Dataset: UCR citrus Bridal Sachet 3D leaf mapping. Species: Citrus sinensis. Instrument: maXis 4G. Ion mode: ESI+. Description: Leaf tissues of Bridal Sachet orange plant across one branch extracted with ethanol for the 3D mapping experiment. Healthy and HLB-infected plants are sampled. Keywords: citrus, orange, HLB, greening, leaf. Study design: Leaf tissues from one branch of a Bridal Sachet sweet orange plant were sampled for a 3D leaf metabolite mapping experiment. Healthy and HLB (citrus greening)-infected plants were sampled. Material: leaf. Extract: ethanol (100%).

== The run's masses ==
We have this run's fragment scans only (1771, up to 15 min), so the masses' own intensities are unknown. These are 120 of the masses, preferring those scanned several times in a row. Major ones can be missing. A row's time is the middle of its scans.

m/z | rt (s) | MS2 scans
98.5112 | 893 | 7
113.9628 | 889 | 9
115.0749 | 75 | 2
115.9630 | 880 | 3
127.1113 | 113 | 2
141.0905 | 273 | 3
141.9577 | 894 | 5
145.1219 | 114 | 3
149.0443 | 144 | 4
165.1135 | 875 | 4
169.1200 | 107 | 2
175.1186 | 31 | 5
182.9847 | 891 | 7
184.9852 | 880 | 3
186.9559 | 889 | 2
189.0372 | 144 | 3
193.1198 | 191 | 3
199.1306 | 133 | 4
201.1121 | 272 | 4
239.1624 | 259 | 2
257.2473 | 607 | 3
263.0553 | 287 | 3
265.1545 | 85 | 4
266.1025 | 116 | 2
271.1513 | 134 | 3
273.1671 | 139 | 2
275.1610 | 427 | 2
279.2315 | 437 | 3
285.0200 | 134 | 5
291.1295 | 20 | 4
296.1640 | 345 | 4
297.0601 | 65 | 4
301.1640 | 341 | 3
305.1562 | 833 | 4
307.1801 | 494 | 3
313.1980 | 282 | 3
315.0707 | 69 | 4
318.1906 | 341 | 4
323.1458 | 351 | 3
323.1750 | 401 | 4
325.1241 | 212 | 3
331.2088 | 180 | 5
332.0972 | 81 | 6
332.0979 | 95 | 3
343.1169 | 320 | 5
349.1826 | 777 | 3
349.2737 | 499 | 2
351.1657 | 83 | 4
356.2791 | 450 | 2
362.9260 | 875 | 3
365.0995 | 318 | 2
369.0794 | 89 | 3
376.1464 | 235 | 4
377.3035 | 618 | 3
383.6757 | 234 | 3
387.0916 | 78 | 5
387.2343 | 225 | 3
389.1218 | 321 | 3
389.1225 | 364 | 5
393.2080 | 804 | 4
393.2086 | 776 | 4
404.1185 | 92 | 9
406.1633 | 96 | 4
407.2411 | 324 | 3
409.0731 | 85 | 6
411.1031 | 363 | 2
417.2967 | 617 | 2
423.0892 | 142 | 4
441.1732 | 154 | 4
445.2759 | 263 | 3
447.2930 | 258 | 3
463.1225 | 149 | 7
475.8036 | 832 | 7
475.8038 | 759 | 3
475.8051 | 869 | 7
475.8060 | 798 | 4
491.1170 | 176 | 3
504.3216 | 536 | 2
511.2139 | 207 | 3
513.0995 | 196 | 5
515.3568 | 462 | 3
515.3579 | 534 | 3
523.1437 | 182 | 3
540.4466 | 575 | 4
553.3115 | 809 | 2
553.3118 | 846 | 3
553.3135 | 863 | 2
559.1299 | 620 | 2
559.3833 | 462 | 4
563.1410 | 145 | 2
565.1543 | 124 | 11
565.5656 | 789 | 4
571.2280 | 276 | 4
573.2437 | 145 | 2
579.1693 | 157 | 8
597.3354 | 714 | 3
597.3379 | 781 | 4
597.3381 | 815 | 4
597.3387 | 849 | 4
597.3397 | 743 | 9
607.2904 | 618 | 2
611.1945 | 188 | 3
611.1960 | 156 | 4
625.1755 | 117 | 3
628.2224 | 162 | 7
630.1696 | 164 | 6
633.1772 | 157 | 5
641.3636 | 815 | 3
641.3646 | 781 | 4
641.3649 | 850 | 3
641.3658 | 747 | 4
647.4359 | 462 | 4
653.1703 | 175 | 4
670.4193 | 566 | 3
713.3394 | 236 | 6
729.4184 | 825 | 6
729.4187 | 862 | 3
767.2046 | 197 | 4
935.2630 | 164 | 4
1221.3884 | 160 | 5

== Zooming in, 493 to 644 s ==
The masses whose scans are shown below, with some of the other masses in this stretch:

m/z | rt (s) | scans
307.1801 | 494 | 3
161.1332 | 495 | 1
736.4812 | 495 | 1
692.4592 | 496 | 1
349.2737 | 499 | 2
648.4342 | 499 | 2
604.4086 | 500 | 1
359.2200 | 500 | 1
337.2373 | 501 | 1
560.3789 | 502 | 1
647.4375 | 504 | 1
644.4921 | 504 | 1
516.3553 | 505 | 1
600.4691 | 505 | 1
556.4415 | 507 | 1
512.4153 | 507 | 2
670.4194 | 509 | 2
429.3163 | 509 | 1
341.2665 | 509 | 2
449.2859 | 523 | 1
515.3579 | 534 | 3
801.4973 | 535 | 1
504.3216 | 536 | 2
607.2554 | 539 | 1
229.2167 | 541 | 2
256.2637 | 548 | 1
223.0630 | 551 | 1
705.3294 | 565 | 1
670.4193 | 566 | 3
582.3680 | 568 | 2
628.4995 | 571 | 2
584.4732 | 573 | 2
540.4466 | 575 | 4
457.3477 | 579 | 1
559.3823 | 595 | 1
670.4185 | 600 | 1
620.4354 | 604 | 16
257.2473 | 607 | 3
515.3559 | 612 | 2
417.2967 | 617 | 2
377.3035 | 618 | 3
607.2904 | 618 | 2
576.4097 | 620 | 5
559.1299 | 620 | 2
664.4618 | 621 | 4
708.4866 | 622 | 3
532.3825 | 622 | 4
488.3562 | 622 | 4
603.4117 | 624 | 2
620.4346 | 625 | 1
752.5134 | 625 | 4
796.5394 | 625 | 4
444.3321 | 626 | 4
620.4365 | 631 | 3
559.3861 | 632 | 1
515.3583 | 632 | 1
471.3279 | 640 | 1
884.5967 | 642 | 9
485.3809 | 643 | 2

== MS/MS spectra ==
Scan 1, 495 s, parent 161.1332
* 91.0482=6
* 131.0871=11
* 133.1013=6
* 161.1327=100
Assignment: Ion formula probably C12H17+. Possibly formed in the source.

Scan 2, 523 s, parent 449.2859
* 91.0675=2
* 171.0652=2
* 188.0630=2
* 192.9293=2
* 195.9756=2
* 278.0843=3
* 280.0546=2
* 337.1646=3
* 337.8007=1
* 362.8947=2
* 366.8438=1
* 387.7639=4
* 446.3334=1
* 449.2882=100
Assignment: Ion formula probably C24H42NaO6+. This ion alone may not settle the call.

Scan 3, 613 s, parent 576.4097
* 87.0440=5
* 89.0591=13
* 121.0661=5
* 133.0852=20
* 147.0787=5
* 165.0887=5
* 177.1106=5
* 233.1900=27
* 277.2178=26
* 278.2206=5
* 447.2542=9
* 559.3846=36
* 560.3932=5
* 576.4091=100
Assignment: [M+NH4]+ of C30H54O9, probably Anapoe-X-114, CC(C)(C)CC(C)(C)c1ccc(OCCOCCOCCOCCOCCOCCOCCOCCO)cc1. (p = 0.73).
Structure candidates for C30H54O9 [M+NH4]+, most likely first:
- Anapoe-X-114, CC(C)(C)CC(C)(C)c1ccc(OCCOCCOCCOCCOCCOCCOCCOCCO)cc1, p=73%
- CCCCCCCCc1ccc(OCCOCCOCCOCCOCCOCCOCCOCCO)cc1, p=4%
- other, p=23%
Annotated peaks:
- m/z 576.4091 C30H58NO9+ precursor
- m/z 559.3846 C30H55O9+
- m/z 447.2542 C22H39O9+ (piece *c1ccc(OCCOCCOCCOCCOCCOCCOCCOCCO)cc1)
- m/z 277.2178 C18H29O2+ (piece *CCOCCOc1ccc(C(C)(C)CC(C)(C)C)cc1)
- m/z 233.1900 C16H25O+ (piece *CCOc1ccc(C(C)(C)CC(C)(C)C)cc1)
- m/z 177.1106 C8H17O4+ (piece *CCOCCOCCOCCO)
- m/z 147.0787 C10H11O+
- m/z 133.0852 C6H13O3+ (piece *CCOCCOCCO)
- m/z 89.0591 C4H9O2+ (piece *CCOCCO)
- m/z 87.0440 C4H7O2+

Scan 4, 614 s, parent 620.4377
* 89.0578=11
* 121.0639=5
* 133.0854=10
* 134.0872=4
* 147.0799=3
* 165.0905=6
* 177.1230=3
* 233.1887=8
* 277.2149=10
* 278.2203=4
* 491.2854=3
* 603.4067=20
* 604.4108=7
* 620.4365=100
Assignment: Ion C32H62NO10+, likely [M+NH4]+ of C32H58O10; structure open. (p = 0.81).
Structure candidates for C32H58O10 [M+NH4]+, most likely first:
- CCCCCCCCc1ccc(OCCOCCOCCOCCOCCOCCOCCOCCOCCO)cc1, p=43%
- CC(C)CCCCCc1ccc(OCCOCCOCCOCCOCCOCCOCCOCCOCCO)cc1, p=10%
- other, p=47%
Annotated peaks:
- m/z 620.4365 C32H62NO10+ precursor
- m/z 603.4067 C32H59O10+
- m/z 491.2854 C24H43O10+
- m/z 277.2149 C18H29O2+
- m/z 233.1887 C16H25O+
- m/z 165.0905 C10H13O2+
- m/z 147.0799 C10H11O+
- m/z 133.0854 C6H13O3+
- m/z 121.0639 C8H9O+
- m/z 89.0578 C4H9O2+

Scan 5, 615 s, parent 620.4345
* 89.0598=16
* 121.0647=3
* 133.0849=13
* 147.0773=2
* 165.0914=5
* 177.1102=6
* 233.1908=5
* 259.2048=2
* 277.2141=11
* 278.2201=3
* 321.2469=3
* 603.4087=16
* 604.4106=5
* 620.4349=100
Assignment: Ion C32H62NO10+, likely [M+NH4]+ of C32H58O10; structure open. (p = 0.83). Class: Phenol ethers.
Structure candidates for C32H58O10 [M+NH4]+, most likely first:
- CCCCCCCCc1ccc(OCCOCCOCCOCCOCCOCCOCCOCCOCCO)cc1, p=44%
- CC(C)CCCCCc1ccc(OCCOCCOCCOCCOCCOCCOCCOCCOCCO)cc1, p=10%
- other, p=46%
Annotated peaks:
- m/z 620.4349 C32H62NO10+ precursor
- m/z 603.4087 C32H59O10+
- m/z 277.2141 C18H29O2+
- m/z 259.2048 C18H27O+
- m/z 233.1908 C16H25O+
- m/z 177.1102 C8H17O4+
- m/z 165.0914 C10H13O2+
- m/z 133.0849 C6H13O3+
- m/z 121.0647 C8H9O+
- m/z 89.0598 C4H9O2+

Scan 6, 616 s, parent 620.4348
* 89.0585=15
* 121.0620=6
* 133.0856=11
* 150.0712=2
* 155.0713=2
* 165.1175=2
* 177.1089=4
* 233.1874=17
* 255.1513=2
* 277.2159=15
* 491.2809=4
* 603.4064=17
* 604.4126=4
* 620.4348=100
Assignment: Tentatively Igepal CA, CC(C)(C)CC(C)(C)c1ccc(OCCOCCOCCOCCOCCOCCOCCOCCOCCO)cc1 (C32H58O10, [M+NH4]+). (p = 0.56).
Structure candidates for C32H58O10 [M+NH4]+, most likely first:
- Igepal CA, CC(C)(C)CC(C)(C)c1ccc(OCCOCCOCCOCCOCCOCCOCCOCCOCCO)cc1, p=56%
- CCCCCCCCc1ccc(OCCOCCOCCOCCOCCOCCOCCOCCOCCO)cc1, p=13%
- other, p=31%
Annotated peaks:
- m/z 620.4348 C32H62NO10+ precursor
- m/z 603.4064 C32H59O10+
- m/z 491.2809 C24H43O10+
- m/z 277.2159 C18H29O2+
- m/z 233.1874 C16H25O+
- m/z 133.0856 C6H13O3+
- m/z 89.0585 C4H9O2+

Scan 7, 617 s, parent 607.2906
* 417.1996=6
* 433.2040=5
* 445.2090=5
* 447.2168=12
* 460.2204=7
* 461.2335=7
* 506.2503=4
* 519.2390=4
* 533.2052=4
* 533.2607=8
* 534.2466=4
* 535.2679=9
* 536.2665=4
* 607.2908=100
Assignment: Ion formula probably C36H39N4O5+. (p = 0.58).
Structure candidates for C36H38N4O5 [M+H]+, most likely first:
- C=Cc1c(C)c2cc3[nH]c(c(C)c3C=C)c(=O)c3nc(cc4[nH]c(cc1[nH]2)c(C)c4CCC(=O)OC)C(CCC(=O)OC)=C3C, p=14%
- C=CC1=C(C)C2=NC1=Cc1[nH]c(c(=C(C)O)c1C)=CC1=NC(=CC3=NC(=C2)C(C)=C3CCC(=O)OC)C(CCC(=O)OC)=C1C, p=9%
- C=Cc1c(C)c2cc3nc(cc4[nH]c(cc5nc(cc1[nH]2)C1(C)OC51C=C)c(C)c4CCC(=O)OC)C(CCC(=O)OC)=C3C, p=7%
- C=CC1=C(C)C2=NC1=CC1=C(O)C(C)(C=C)C(=CC3=NC(=CC4=NC(=C2)C(C)=C4CCC(=O)OC)C(CCC(=O)OC)=C3C)N1, p=5%
- other, p=65%
Annotated peaks:
- m/z 607.2908 C36H39N4O5+ precursor
- m/z 535.2679 C33H35N4O3+
- m/z 533.2052 C33H29N2O5+
- m/z 519.2390 C32H31N4O3+
- m/z 461.2335 C30H29N4O+
- m/z 460.2204 C27H30N3O4+
- m/z 445.2090 C27H29N2O4+
- m/z 433.2040 C28H25N4O+

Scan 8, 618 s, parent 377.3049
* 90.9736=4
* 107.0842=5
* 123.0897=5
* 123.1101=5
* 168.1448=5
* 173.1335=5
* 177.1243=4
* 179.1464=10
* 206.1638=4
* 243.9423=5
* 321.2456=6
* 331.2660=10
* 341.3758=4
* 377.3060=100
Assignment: Ion formula probably C24H41O3+. This scan alone may not settle the call.

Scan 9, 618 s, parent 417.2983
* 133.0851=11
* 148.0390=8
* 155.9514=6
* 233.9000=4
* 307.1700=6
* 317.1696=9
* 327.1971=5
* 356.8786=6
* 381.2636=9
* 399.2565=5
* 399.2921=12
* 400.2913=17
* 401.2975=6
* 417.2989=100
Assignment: Ion formula probably C26H41O4+.

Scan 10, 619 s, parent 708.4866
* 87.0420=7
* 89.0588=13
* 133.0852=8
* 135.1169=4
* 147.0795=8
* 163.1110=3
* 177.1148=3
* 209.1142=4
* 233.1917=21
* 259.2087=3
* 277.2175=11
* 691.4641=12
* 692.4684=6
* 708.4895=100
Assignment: Ion C36H70NO12+, likely [M+NH4]+ of C36H66O12; structure open. This scan alone may not settle the call. (p = 0.89).
Structure candidates for C36H66O12 [M+NH4]+, most likely first:
- Octoxynol-11, CC(C)(C)CC(C)(C)c1ccc(OCCOCCOCCOCCOCCOCCOCCOCCOCCOCCOCCO)cc1, p=25%
- CCCCCCCCc1ccc(OCCOCCOCCOCCOCCOCCOCCOCCOCCOCCOCCO)cc1, p=24%
- other, p=51%
Annotated peaks:
- m/z 708.4895 C36H70NO12+ precursor
- m/z 691.4641 C36H67O12+
- m/z 277.2175 C18H29O2+
- m/z 163.1110 C11H15O+
- m/z 147.0795 C10H11O+
- m/z 135.1169 C10H15+
- m/z 133.0852 C6H13O3+
- m/z 89.0588 C4H9O2+

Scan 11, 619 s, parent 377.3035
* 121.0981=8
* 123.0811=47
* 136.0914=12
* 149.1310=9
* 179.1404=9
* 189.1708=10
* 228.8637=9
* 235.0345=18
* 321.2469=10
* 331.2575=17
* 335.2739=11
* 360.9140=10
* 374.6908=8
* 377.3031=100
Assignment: Ion formula probably C24H41O3+. This scan alone may not settle the call.

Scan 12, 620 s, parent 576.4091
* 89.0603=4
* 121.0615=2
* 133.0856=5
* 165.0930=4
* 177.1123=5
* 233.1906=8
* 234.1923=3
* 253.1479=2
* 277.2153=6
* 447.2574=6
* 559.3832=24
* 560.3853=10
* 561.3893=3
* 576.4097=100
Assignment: [M+NH4]+ of C30H54O9, probably Anapoe-X-114, CC(C)(C)CC(C)(C)c1ccc(OCCOCCOCCOCCOCCOCCOCCOCCO)cc1. (p = 0.73). Class: Benzene and substituted derivatives.
Structure candidates for C30H54O9 [M+NH4]+, most likely first:
- Anapoe-X-114, CC(C)(C)CC(C)(C)c1ccc(OCCOCCOCCOCCOCCOCCOCCOCCO)cc1, p=73%
- CCCCCCCCc1ccc(OCCOCCOCCOCCOCCOCCOCCOCCO)cc1, p=4%
- other, p=23%
Annotated peaks:
- m/z 576.4097 C30H58NO9+ precursor
- m/z 559.3832 C30H55O9+
- m/z 447.2574 C22H39O9+ (piece *c1ccc(OCCOCCOCCOCCOCCOCCOCCOCCO)cc1)
- m/z 277.2153 C18H29O2+ (piece *CCOCCOc1ccc(C(C)(C)CC(C)(C)C)cc1)
- m/z 233.1906 C16H25O+ (piece *CCOc1ccc(C(C)(C)CC(C)(C)C)cc1)
- m/z 177.1123 C8H17O4+ (piece *CCOCCOCCOCCO)
- m/z 133.0856 C6H13O3+ (piece *CCOCCOCCO)
- m/z 89.0603 C4H9O2+ (piece *CCOCCO)

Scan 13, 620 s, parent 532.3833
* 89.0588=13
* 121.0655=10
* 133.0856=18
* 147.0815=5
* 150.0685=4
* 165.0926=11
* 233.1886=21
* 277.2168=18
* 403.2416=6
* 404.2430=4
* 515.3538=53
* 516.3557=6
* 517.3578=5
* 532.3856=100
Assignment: [M+NH4]+ of C28H50O8, probably CC(C)(C)CC(C)(C)c1ccc(OCCOCCOCCOCCOCCOCCOCCO)cc1. (p = 0.73).
Structure candidates for C28H50O8 [M+NH4]+, most likely first:
- CC(C)(C)CC(C)(C)c1ccc(OCCOCCOCCOCCOCCOCCOCCO)cc1, p=73%
- CCCCCC(C)(C)c1ccc(OCCOCCOCCOCCOCCOCCOCCO)cc1, p=4%
- other, p=23%
Annotated peaks:
- m/z 532.3856 C28H54NO8+ precursor
- m/z 515.3538 C28H51O8+
- m/z 277.2168 C18H29O2+ (piece *CCOCCOc1ccc(C(C)(C)CC(C)(C)C)cc1)
- m/z 233.1886 C16H25O+ (piece *CCOc1ccc(C(C)(C)CC(C)(C)C)cc1)
- m/z 121.0655 C8H9O+

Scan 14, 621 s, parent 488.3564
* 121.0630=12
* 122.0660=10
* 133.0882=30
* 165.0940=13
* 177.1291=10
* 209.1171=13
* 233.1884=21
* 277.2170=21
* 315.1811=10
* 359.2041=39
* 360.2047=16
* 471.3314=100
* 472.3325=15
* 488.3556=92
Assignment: Ion formula C26H50NO7+; adduct and structure open. (p = 0.97). Class: Benzene and substituted derivatives. This scan alone may not settle the call.
Annotated peaks:
- m/z 488.3556 C26H50NO7+ precursor
- m/z 471.3314 C26H47O7+
- m/z 359.2041 C18H31O7+
- m/z 315.1811 C16H27O6+
- m/z 233.1884 C16H25O+
- m/z 209.1171 C12H17O3+
- m/z 121.0630 C8H9O+

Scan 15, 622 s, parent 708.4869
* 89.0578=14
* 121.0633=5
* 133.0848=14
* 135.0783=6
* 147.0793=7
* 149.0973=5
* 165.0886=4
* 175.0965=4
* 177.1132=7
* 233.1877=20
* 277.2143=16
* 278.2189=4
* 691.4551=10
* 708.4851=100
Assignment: Ion formula C36H70NO12+; adduct and structure open. This scan alone may not settle the call. (p = 0.97).
Annotated peaks:
- m/z 708.4851 C36H70NO12+ precursor
- m/z 691.4551 C36H67O12+
- m/z 277.2143 C18H29O2+
- m/z 233.1877 C16H25O+
- m/z 175.0965 C8H15O4+
- m/z 147.0793 C10H11O+
- m/z 133.0848 C6H13O3+
- m/z 121.0633 C8H9O+
- m/z 89.0578 C4H9O2+

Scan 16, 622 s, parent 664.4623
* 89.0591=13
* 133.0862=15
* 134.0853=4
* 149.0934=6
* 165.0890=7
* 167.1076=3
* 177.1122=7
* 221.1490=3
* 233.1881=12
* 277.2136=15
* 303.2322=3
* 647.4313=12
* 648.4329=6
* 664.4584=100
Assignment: Ion formula probably C34H66NO11+. (p = 0.58).
Annotated peaks:
- m/z 664.4584 C34H66NO11+ precursor
- m/z 647.4313 C34H63O11+
- m/z 303.2322 C20H31O2+
- m/z 277.2136 C18H29O2+
- m/z 233.1881 C16H25O+
- m/z 177.1122 C8H17O4+
- m/z 167.1076 C10H15O2+
- m/z 165.0890 C10H13O2+
- m/z 133.0862 C6H13O3+
- m/z 89.0591 C4H9O2+

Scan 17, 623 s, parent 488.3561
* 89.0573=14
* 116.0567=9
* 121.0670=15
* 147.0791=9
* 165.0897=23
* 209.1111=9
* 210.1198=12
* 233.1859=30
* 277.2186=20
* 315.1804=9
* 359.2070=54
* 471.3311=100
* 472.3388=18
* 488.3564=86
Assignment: [M+NH4]+ of C26H46O7, probably CC(C)(C)CC(C)(C)c1ccc(OCCOCCOCCOCCOCCOCCO)cc1. (p = 0.74).
Structure candidates for C26H46O7 [M+NH4]+, most likely first:
- CC(C)(C)CC(C)(C)c1ccc(OCCOCCOCCOCCOCCOCCO)cc1, p=74%
- other, p=26%
Annotated peaks:
- m/z 488.3564 C26H50NO7+ precursor
- m/z 471.3311 C26H47O7+
- m/z 359.2070 C18H31O7+ (piece *c1ccc(OCCOCCOCCOCCOCCOCCO)cc1)
- m/z 315.1804 C16H27O6+
- m/z 165.0897 C10H13O2+
- m/z 147.0791 C10H11O+

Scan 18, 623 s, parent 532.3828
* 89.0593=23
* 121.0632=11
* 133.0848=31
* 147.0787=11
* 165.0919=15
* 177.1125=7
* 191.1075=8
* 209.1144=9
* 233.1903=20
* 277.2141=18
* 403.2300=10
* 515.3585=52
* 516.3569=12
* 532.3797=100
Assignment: [M+NH4]+ of C28H50O8, probably CC(C)(C)CC(C)(C)c1ccc(OCCOCCOCCOCCOCCOCCOCCO)cc1. (p = 0.74). Class: Benzene and substituted derivatives.
Structure candidates for C28H50O8 [M+NH4]+, most likely first:
- CC(C)(C)CC(C)(C)c1ccc(OCCOCCOCCOCCOCCOCCOCCO)cc1, p=74%
- CCCCCC(C)(C)c1ccc(OCCOCCOCCOCCOCCOCCOCCO)cc1, p=4%
- other, p=22%
Annotated peaks:
- m/z 532.3797 C28H54NO8+ precursor
- m/z 515.3585 C28H51O8+
- m/z 403.2300 C20H35O8+ (piece *c1ccc(OCCOCCOCCOCCOCCOCCOCCO)cc1)
- m/z 277.2141 C18H29O2+ (piece *CCOCCOc1ccc(C(C)(C)CC(C)(C)C)cc1)
- m/z 233.1903 C16H25O+ (piece *CCOc1ccc(C(C)(C)CC(C)(C)C)cc1)
- m/z 209.1144 C12H17O3+
- m/z 191.1075 C12H15O2+
- m/z 165.0919 C10H13O2+
- m/z 147.0787 C10H11O+
- m/z 121.0632 C8H9O+

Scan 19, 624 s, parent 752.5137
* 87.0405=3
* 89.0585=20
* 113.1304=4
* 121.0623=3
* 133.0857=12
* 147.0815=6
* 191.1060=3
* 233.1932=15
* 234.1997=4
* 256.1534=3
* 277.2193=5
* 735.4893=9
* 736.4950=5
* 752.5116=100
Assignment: Ion formula probably C38H74NO13+.

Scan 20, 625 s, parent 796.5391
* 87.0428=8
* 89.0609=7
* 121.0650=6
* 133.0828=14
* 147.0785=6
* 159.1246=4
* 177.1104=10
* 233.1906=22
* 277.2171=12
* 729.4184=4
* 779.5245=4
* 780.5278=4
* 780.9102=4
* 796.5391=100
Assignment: Ion formula probably C40H78NO14+. This scan alone may not settle the call. (p = 0.82).
Structure candidates for C40H74O14 [M+NH4]+, most likely first:
- Triton X-100.13, CC(C)(C)CC(C)(C)c1ccc(OCCOCCOCCOCCOCCOCCOCCOCCOCCOCCOCCOCCOCCO)cc1, p=11%
- CCCCCCCCc1ccc(OCCOCCOCCOCCOCCOCCOCCOCCOCCOCCOCCOCCOCCO)cc1, p=8%
- other, p=81%
Annotated peaks:
- m/z 796.5391 C40H78NO14+ precursor
- m/z 277.2171 C18H29O2+
- m/z 233.1906 C16H25O+
- m/z 177.1104 C8H17O4+
- m/z 147.0785 C10H11O+
- m/z 121.0650 C8H9O+
- m/z 89.0609 C4H9O2+
- m/z 87.0428 C4H7O2+

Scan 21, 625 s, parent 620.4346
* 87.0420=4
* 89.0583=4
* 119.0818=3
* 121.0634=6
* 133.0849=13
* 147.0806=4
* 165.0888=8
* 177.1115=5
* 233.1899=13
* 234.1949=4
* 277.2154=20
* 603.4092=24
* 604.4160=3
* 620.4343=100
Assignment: Tentatively Igepal CA, CC(C)(C)CC(C)(C)c1ccc(OCCOCCOCCOCCOCCOCCOCCOCCOCCO)cc1 (C32H58O10, [M+NH4]+). (p = 0.56). Class: Benzene and substituted derivatives.
Structure candidates for C32H58O10 [M+NH4]+, most likely first:
- Igepal CA, CC(C)(C)CC(C)(C)c1ccc(OCCOCCOCCOCCOCCOCCOCCOCCOCCO)cc1, p=56%
- CCCCCCCCc1ccc(OCCOCCOCCOCCOCCOCCOCCOCCOCCO)cc1, p=13%
- other, p=31%
Annotated peaks:
- m/z 620.4343 C32H62NO10+ precursor
- m/z 603.4092 C32H59O10+
- m/z 277.2154 C18H29O2+
- m/z 233.1899 C16H25O+
- m/z 177.1115 C8H17O4+
- m/z 165.0888 C10H13O2+
- m/z 147.0806 C10H11O+
- m/z 133.0849 C6H13O3+
- m/z 121.0634 C8H9O+
- m/z 89.0583 C4H9O2+

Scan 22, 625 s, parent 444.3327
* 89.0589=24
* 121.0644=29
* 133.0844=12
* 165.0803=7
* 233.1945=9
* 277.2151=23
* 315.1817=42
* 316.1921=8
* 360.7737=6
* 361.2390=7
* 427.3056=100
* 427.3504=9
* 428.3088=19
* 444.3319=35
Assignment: [M+NH4]+ of C24H42O6, probably CC(C)(C)CC(C)(C)c1ccc(OCCOCCOCCOCCOCCO)cc1. This scan alone may not settle the call. (p = 0.72).
Structure candidates for C24H42O6 [M+NH4]+, most likely first:
- CC(C)(C)CC(C)(C)c1ccc(OCCOCCOCCOCCOCCO)cc1, p=72%
- other, p=28%
Annotated peaks:
- m/z 444.3319 C24H46NO6+ precursor
- m/z 427.3056 C24H43O6+
- m/z 315.1817 C16H27O6+ (piece *c1ccc(OCCOCCOCCOCCOCCO)cc1)
- m/z 121.0644 C8H9O+

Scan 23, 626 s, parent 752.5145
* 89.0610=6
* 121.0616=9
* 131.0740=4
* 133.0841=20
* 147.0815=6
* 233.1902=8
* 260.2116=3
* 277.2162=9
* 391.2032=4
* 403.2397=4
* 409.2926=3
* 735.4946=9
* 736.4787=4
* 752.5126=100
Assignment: Ion formula probably C38H74NO13+. (p = 0.58).
Structure candidates for C38H70O13 [M+NH4]+, most likely first:
- CCCCCCCCc1ccc(OCCOCCOCCOCCOCCOCCOCCOCCOCCOCCOCCOCCO)cc1, p=7%
- CC(C)(C)CC(C)(C)c1ccc(OCCOCCOCCOCCOCCOCCOCCOCCOCCOCCOCCOCCO)cc1, p=3%
- other, p=90%
Annotated peaks:
- m/z 752.5126 C38H74NO13+ precursor
- m/z 736.4787 C37H70NO13+
- m/z 409.2926 C24H41O5+
- m/z 403.2397 C31H31+
- m/z 391.2032 C29H27O+
- m/z 277.2162 C18H29O2+
- m/z 233.1902 C16H25O+
- m/z 133.0841 C6H13O3+

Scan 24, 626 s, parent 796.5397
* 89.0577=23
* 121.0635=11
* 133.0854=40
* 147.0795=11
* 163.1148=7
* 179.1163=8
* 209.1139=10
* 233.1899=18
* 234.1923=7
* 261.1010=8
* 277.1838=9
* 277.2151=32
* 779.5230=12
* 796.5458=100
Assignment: Ion formula probably C40H78NO14+. This scan alone may not settle the call. (p = 0.82).
Structure candidates for C40H74O14 [M+NH4]+, most likely first:
- Triton X-100.13, CC(C)(C)CC(C)(C)c1ccc(OCCOCCOCCOCCOCCOCCOCCOCCOCCOCCOCCOCCOCCO)cc1, p=11%
- CCCCCCCCc1ccc(OCCOCCOCCOCCOCCOCCOCCOCCOCCOCCOCCOCCOCCO)cc1, p=8%
- other, p=81%
Annotated peaks:
- m/z 796.5458 C40H78NO14+ precursor
- m/z 277.2151 C18H29O2+
- m/z 233.1899 C16H25O+
- m/z 147.0795 C10H11O+
- m/z 133.0854 C6H13O3+
- m/z 121.0635 C8H9O+

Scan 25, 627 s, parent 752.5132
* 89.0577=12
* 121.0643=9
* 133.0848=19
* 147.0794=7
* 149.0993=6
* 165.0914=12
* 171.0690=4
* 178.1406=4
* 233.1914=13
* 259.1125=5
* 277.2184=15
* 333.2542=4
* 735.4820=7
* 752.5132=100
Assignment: Ion formula probably C38H74NO13+. (p = 0.63).
Structure candidates for C38H70O13 [M+NH4]+, most likely first:
- CCCCCCCCc1ccc(OCCOCCOCCOCCOCCOCCOCCOCCOCCOCCOCCOCCO)cc1, p=11%
- other, p=89%
Annotated peaks:
- m/z 752.5132 C38H74NO13+ precursor
- m/z 735.4820 C38H71O13+
- m/z 333.2542 C25H33+
- m/z 259.1125 C19H15O+
- m/z 233.1914 C16H25O+
- m/z 165.0914 C10H13O2+
- m/z 147.0794 C10H11O+
- m/z 133.0848 C6H13O3+
- m/z 121.0643 C8H9O+

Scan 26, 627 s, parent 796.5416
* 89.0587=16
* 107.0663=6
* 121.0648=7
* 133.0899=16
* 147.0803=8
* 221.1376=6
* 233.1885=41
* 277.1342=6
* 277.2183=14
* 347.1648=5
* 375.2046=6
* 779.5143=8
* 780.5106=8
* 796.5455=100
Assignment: Ion formula probably C40H78NO14+. (p = 0.58).
Structure candidates for C40H74O14 [M+NH4]+, most likely first:
- CCCCCCCCc1ccc(OCCOCCOCCOCCOCCOCCOCCOCCOCCOCCOCCOCCOCCO)cc1, p=10%
- Triton X-100.13, CC(C)(C)CC(C)(C)c1ccc(OCCOCCOCCOCCOCCOCCOCCOCCOCCOCCOCCOCCOCCO)cc1, p=8%
- other, p=82%
Annotated peaks:
- m/z 796.5455 C40H78NO14+ precursor
- m/z 780.5106 C39H74NO14+
- m/z 779.5143 C40H75O14+
- m/z 347.1648 C23H23O3+
- m/z 233.1885 C16H25O+
- m/z 221.1376 C10H21O5+
- m/z 147.0803 C10H11O+
- m/z 121.0648 C8H9O+
- m/z 89.0587 C4H9O2+

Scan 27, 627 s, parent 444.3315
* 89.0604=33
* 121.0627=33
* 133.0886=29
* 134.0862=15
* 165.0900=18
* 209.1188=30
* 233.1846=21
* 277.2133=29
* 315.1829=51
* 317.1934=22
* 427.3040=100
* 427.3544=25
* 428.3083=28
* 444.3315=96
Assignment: Ion formula C24H46NO6+; adduct and structure open. This scan alone may not settle the call.

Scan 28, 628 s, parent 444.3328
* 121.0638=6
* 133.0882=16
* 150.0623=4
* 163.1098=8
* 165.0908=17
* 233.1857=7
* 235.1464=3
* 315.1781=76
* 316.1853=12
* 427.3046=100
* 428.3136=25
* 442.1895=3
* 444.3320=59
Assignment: [M+NH4]+ of C24H42O6, probably CC(C)(C)CC(C)(C)c1ccc(OCCOCCOCCOCCOCCO)cc1. (p = 0.73).
Structure candidates for C24H42O6 [M+NH4]+, most likely first:
- CC(C)(C)CC(C)(C)c1ccc(OCCOCCOCCOCCOCCO)cc1, p=73%
- CCCCCC(C)(C)c1ccc(OCCOCCOCCOCCOCCO)cc1, p=5%
- other, p=22%
Annotated peaks:
- m/z 444.3320 C24H46NO6+ precursor
- m/z 427.3046 C24H43O6+
- m/z 315.1781 C16H27O6+ (piece *c1ccc(OCCOCCOCCOCCOCCO)cc1)
- m/z 165.0908 C10H13O2+
- m/z 163.1098 C11H15O+
- m/z 121.0638 C8H9O+

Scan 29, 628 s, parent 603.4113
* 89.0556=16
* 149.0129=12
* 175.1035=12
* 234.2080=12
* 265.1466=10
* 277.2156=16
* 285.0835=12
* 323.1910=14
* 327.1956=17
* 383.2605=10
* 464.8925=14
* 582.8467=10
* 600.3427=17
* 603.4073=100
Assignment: Ion formula probably C32H59O10+. This scan alone may not settle the call.

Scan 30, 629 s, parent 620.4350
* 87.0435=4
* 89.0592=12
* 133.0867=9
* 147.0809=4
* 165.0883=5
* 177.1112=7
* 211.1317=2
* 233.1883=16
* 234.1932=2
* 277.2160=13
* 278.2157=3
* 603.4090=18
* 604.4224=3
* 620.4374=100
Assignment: Tentatively Igepal CA, CC(C)(C)CC(C)(C)c1ccc(OCCOCCOCCOCCOCCOCCOCCOCCOCCO)cc1 (C32H58O10, [M+NH4]+). (p = 0.56). Class: Benzene and substituted derivatives.
Structure candidates for C32H58O10 [M+NH4]+, most likely first:
- Igepal CA, CC(C)(C)CC(C)(C)c1ccc(OCCOCCOCCOCCOCCOCCOCCOCCOCCO)cc1, p=56%
- CCCCCCCCc1ccc(OCCOCCOCCOCCOCCOCCOCCOCCOCCO)cc1, p=13%
- other, p=31%
Annotated peaks:
- m/z 620.4374 C32H62NO10+ precursor
- m/z 603.4090 C32H59O10+
- m/z 277.2160 C18H29O2+
- m/z 233.1883 C16H25O+
- m/z 211.1317 C12H19O3+
- m/z 177.1112 C8H17O4+
- m/z 147.0809 C10H11O+
- m/z 133.0867 C6H13O3+
- m/z 89.0592 C4H9O2+
- m/z 87.0435 C4H7O2+

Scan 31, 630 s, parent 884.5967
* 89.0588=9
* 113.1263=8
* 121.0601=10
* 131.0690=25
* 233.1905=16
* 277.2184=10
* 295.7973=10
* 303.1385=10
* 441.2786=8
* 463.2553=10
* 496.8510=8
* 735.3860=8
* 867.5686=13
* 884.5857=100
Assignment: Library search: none. No formula scored well. Losses from the precursor: NH3 to 867.5686. Low-mass fragments fit 89.0588 C4H9O2+. Possible markers: 89.0588 (polyethylene glycol unit).

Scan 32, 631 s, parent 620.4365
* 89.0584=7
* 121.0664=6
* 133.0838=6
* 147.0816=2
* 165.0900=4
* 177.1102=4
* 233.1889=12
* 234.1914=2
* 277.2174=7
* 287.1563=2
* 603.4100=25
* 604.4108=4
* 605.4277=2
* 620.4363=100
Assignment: Tentatively Igepal CA, CC(C)(C)CC(C)(C)c1ccc(OCCOCCOCCOCCOCCOCCOCCOCCOCCO)cc1 (C32H58O10, [M+NH4]+). (p = 0.56).
Structure candidates for C32H58O10 [M+NH4]+, most likely first:
- Igepal CA, CC(C)(C)CC(C)(C)c1ccc(OCCOCCOCCOCCOCCOCCOCCOCCOCCO)cc1, p=56%
- CCCCCCCCc1ccc(OCCOCCOCCOCCOCCOCCOCCOCCOCCO)cc1, p=13%
- other, p=31%
Annotated peaks:
- m/z 620.4363 C32H62NO10+ precursor
- m/z 603.4100 C32H59O10+
- m/z 277.2174 C18H29O2+
- m/z 233.1889 C16H25O+
- m/z 177.1102 C8H17O4+
- m/z 165.0900 C10H13O2+
- m/z 89.0584 C4H9O2+

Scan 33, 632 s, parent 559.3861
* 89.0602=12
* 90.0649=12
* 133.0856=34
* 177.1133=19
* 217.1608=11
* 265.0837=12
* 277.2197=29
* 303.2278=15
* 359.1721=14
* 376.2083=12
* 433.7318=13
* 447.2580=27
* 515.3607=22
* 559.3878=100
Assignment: Ion formula probably C30H55O9+. This scan alone may not settle the call.

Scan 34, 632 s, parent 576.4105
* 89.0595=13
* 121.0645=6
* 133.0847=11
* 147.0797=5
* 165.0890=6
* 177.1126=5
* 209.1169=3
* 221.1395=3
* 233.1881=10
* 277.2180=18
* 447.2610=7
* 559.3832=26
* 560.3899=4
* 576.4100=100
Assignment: Tentatively Anapoe-X-114, CC(C)(C)CC(C)(C)c1ccc(OCCOCCOCCOCCOCCOCCOCCOCCO)cc1 (C30H54O9, [M+NH4]+). (p = 0.56).
Structure candidates for C30H54O9 [M+NH4]+, most likely first:
- Anapoe-X-114, CC(C)(C)CC(C)(C)c1ccc(OCCOCCOCCOCCOCCOCCOCCOCCO)cc1, p=56%
- CCCCCCCCc1ccc(OCCOCCOCCOCCOCCOCCOCCOCCO)cc1, p=4%
- other, p=40%
Annotated peaks:
- m/z 576.4100 C30H58NO9+ precursor
- m/z 559.3832 C30H55O9+
- m/z 447.2610 C22H39O9+
- m/z 233.1881 C16H25O+
- m/z 209.1169 C12H17O3+
- m/z 177.1126 C8H17O4+
- m/z 165.0890 C10H13O2+
- m/z 147.0797 C10H11O+
- m/z 133.0847 C6H13O3+
- m/z 121.0645 C8H9O+
- m/z 89.0595 C4H9O2+

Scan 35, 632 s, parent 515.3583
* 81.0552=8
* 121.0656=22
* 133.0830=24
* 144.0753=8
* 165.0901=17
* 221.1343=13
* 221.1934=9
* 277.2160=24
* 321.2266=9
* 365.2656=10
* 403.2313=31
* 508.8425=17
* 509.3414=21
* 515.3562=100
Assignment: Ion formula probably C28H51O8+.

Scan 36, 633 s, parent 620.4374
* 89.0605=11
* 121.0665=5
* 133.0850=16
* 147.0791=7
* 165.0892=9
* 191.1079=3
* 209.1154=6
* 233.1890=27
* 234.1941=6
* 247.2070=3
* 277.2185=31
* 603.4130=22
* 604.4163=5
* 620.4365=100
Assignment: Ion formula C32H62NO10+; adduct and structure open. (p = 0.99). Class: Benzene and substituted derivatives.
Annotated peaks:
- m/z 620.4365 C32H62NO10+ precursor
- m/z 603.4130 C32H59O10+
- m/z 247.2070 C17H27O+
- m/z 233.1890 C16H25O+
- m/z 209.1154 C12H17O3+
- m/z 165.0892 C10H13O2+
- m/z 147.0791 C10H11O+
- m/z 133.0850 C6H13O3+
- m/z 89.0605 C4H9O2+

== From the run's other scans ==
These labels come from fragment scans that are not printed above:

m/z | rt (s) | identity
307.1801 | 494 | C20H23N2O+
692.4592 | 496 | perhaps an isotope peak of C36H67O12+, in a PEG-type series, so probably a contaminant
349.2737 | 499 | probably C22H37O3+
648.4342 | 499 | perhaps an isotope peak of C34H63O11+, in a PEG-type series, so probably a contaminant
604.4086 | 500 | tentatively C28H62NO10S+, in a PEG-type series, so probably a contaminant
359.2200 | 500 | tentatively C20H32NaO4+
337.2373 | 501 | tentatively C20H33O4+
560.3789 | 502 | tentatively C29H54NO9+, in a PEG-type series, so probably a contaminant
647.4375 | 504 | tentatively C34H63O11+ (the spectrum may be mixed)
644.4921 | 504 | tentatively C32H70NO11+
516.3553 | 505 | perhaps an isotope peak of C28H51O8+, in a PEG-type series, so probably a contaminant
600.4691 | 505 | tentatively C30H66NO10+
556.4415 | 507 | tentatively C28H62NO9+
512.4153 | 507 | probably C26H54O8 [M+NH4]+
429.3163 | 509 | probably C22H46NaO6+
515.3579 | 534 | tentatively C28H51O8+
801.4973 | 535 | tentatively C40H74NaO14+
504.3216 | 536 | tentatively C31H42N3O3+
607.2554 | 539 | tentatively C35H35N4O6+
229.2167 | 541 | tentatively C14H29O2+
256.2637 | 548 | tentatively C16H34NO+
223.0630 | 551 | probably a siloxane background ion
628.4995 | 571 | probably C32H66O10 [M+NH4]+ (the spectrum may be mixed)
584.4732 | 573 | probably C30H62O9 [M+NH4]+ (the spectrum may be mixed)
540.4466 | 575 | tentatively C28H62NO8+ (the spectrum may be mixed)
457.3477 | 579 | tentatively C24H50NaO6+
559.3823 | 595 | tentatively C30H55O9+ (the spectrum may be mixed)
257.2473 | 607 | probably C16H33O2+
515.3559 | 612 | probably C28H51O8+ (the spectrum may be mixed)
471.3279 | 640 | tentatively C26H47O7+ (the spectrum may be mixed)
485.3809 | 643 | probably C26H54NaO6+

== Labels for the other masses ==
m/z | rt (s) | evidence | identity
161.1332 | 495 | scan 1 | tentatively C12H17+
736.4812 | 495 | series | likely an ethoxylated polymer, one of a series with steps of C2H4O
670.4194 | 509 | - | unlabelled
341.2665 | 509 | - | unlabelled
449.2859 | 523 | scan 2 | tentatively C24H42NaO6+
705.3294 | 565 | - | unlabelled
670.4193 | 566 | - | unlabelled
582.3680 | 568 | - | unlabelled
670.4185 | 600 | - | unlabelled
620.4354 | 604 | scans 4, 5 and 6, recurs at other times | tentatively Igepal CA, C32H58O10 [M+NH4]+, usually a lab contaminant (perhaps background, or a peak's tail)
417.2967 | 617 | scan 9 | tentatively C26H41O4+
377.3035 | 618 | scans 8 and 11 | tentatively C24H41O3+
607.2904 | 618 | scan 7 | tentatively C36H39N4O5+
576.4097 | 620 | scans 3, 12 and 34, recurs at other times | likely Anapoe-X-114, C30H54O9 [M+NH4]+, usually a lab contaminant (perhaps background, or a peak's tail)
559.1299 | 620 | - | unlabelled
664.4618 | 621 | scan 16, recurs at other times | tentatively C34H66NO11+ (perhaps background, or a peak's tail)
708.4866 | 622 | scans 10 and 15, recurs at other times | probably C36H66O12 [M+NH4]+ (perhaps background, or a peak's tail)
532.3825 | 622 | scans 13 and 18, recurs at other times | likely CC(C)(C)CC(C)(C)c1ccc(OCCOCCOCCOCCOCCOCCOCCO)cc1, C28H50O8 [M+NH4]+, usually a lab contaminant (perhaps background, or a peak's tail)
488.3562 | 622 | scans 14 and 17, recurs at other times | likely CC(C)(C)CC(C)(C)c1ccc(OCCOCCOCCOCCOCCOCCO)cc1, C26H46O7 [M+NH4]+, usually a lab contaminant (perhaps background, or a peak's tail)
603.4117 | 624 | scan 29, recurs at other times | tentatively C32H59O10+ (perhaps background, or a peak's tail)
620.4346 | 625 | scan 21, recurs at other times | tentatively Igepal CA, C32H58O10 [M+NH4]+, usually a lab contaminant (perhaps background, or a peak's tail)
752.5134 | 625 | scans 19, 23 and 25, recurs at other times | tentatively C38H74NO13+ (perhaps background, or a peak's tail)
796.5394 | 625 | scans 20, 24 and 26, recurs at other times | tentatively C40H78NO14+ (perhaps background, or a peak's tail)
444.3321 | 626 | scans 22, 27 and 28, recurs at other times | likely CC(C)(C)CC(C)(C)c1ccc(OCCOCCOCCOCCOCCO)cc1, C24H42O6 [M+NH4]+, usually a lab contaminant (perhaps background, or a peak's tail)
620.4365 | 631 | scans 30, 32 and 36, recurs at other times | tentatively Igepal CA, C32H58O10 [M+NH4]+, usually a lab contaminant (perhaps background, or a peak's tail)
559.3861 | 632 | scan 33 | tentatively C30H55O9+
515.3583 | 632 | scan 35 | tentatively C28H51O8+
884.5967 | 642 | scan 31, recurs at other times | unlabelled (perhaps background, or a peak's tail)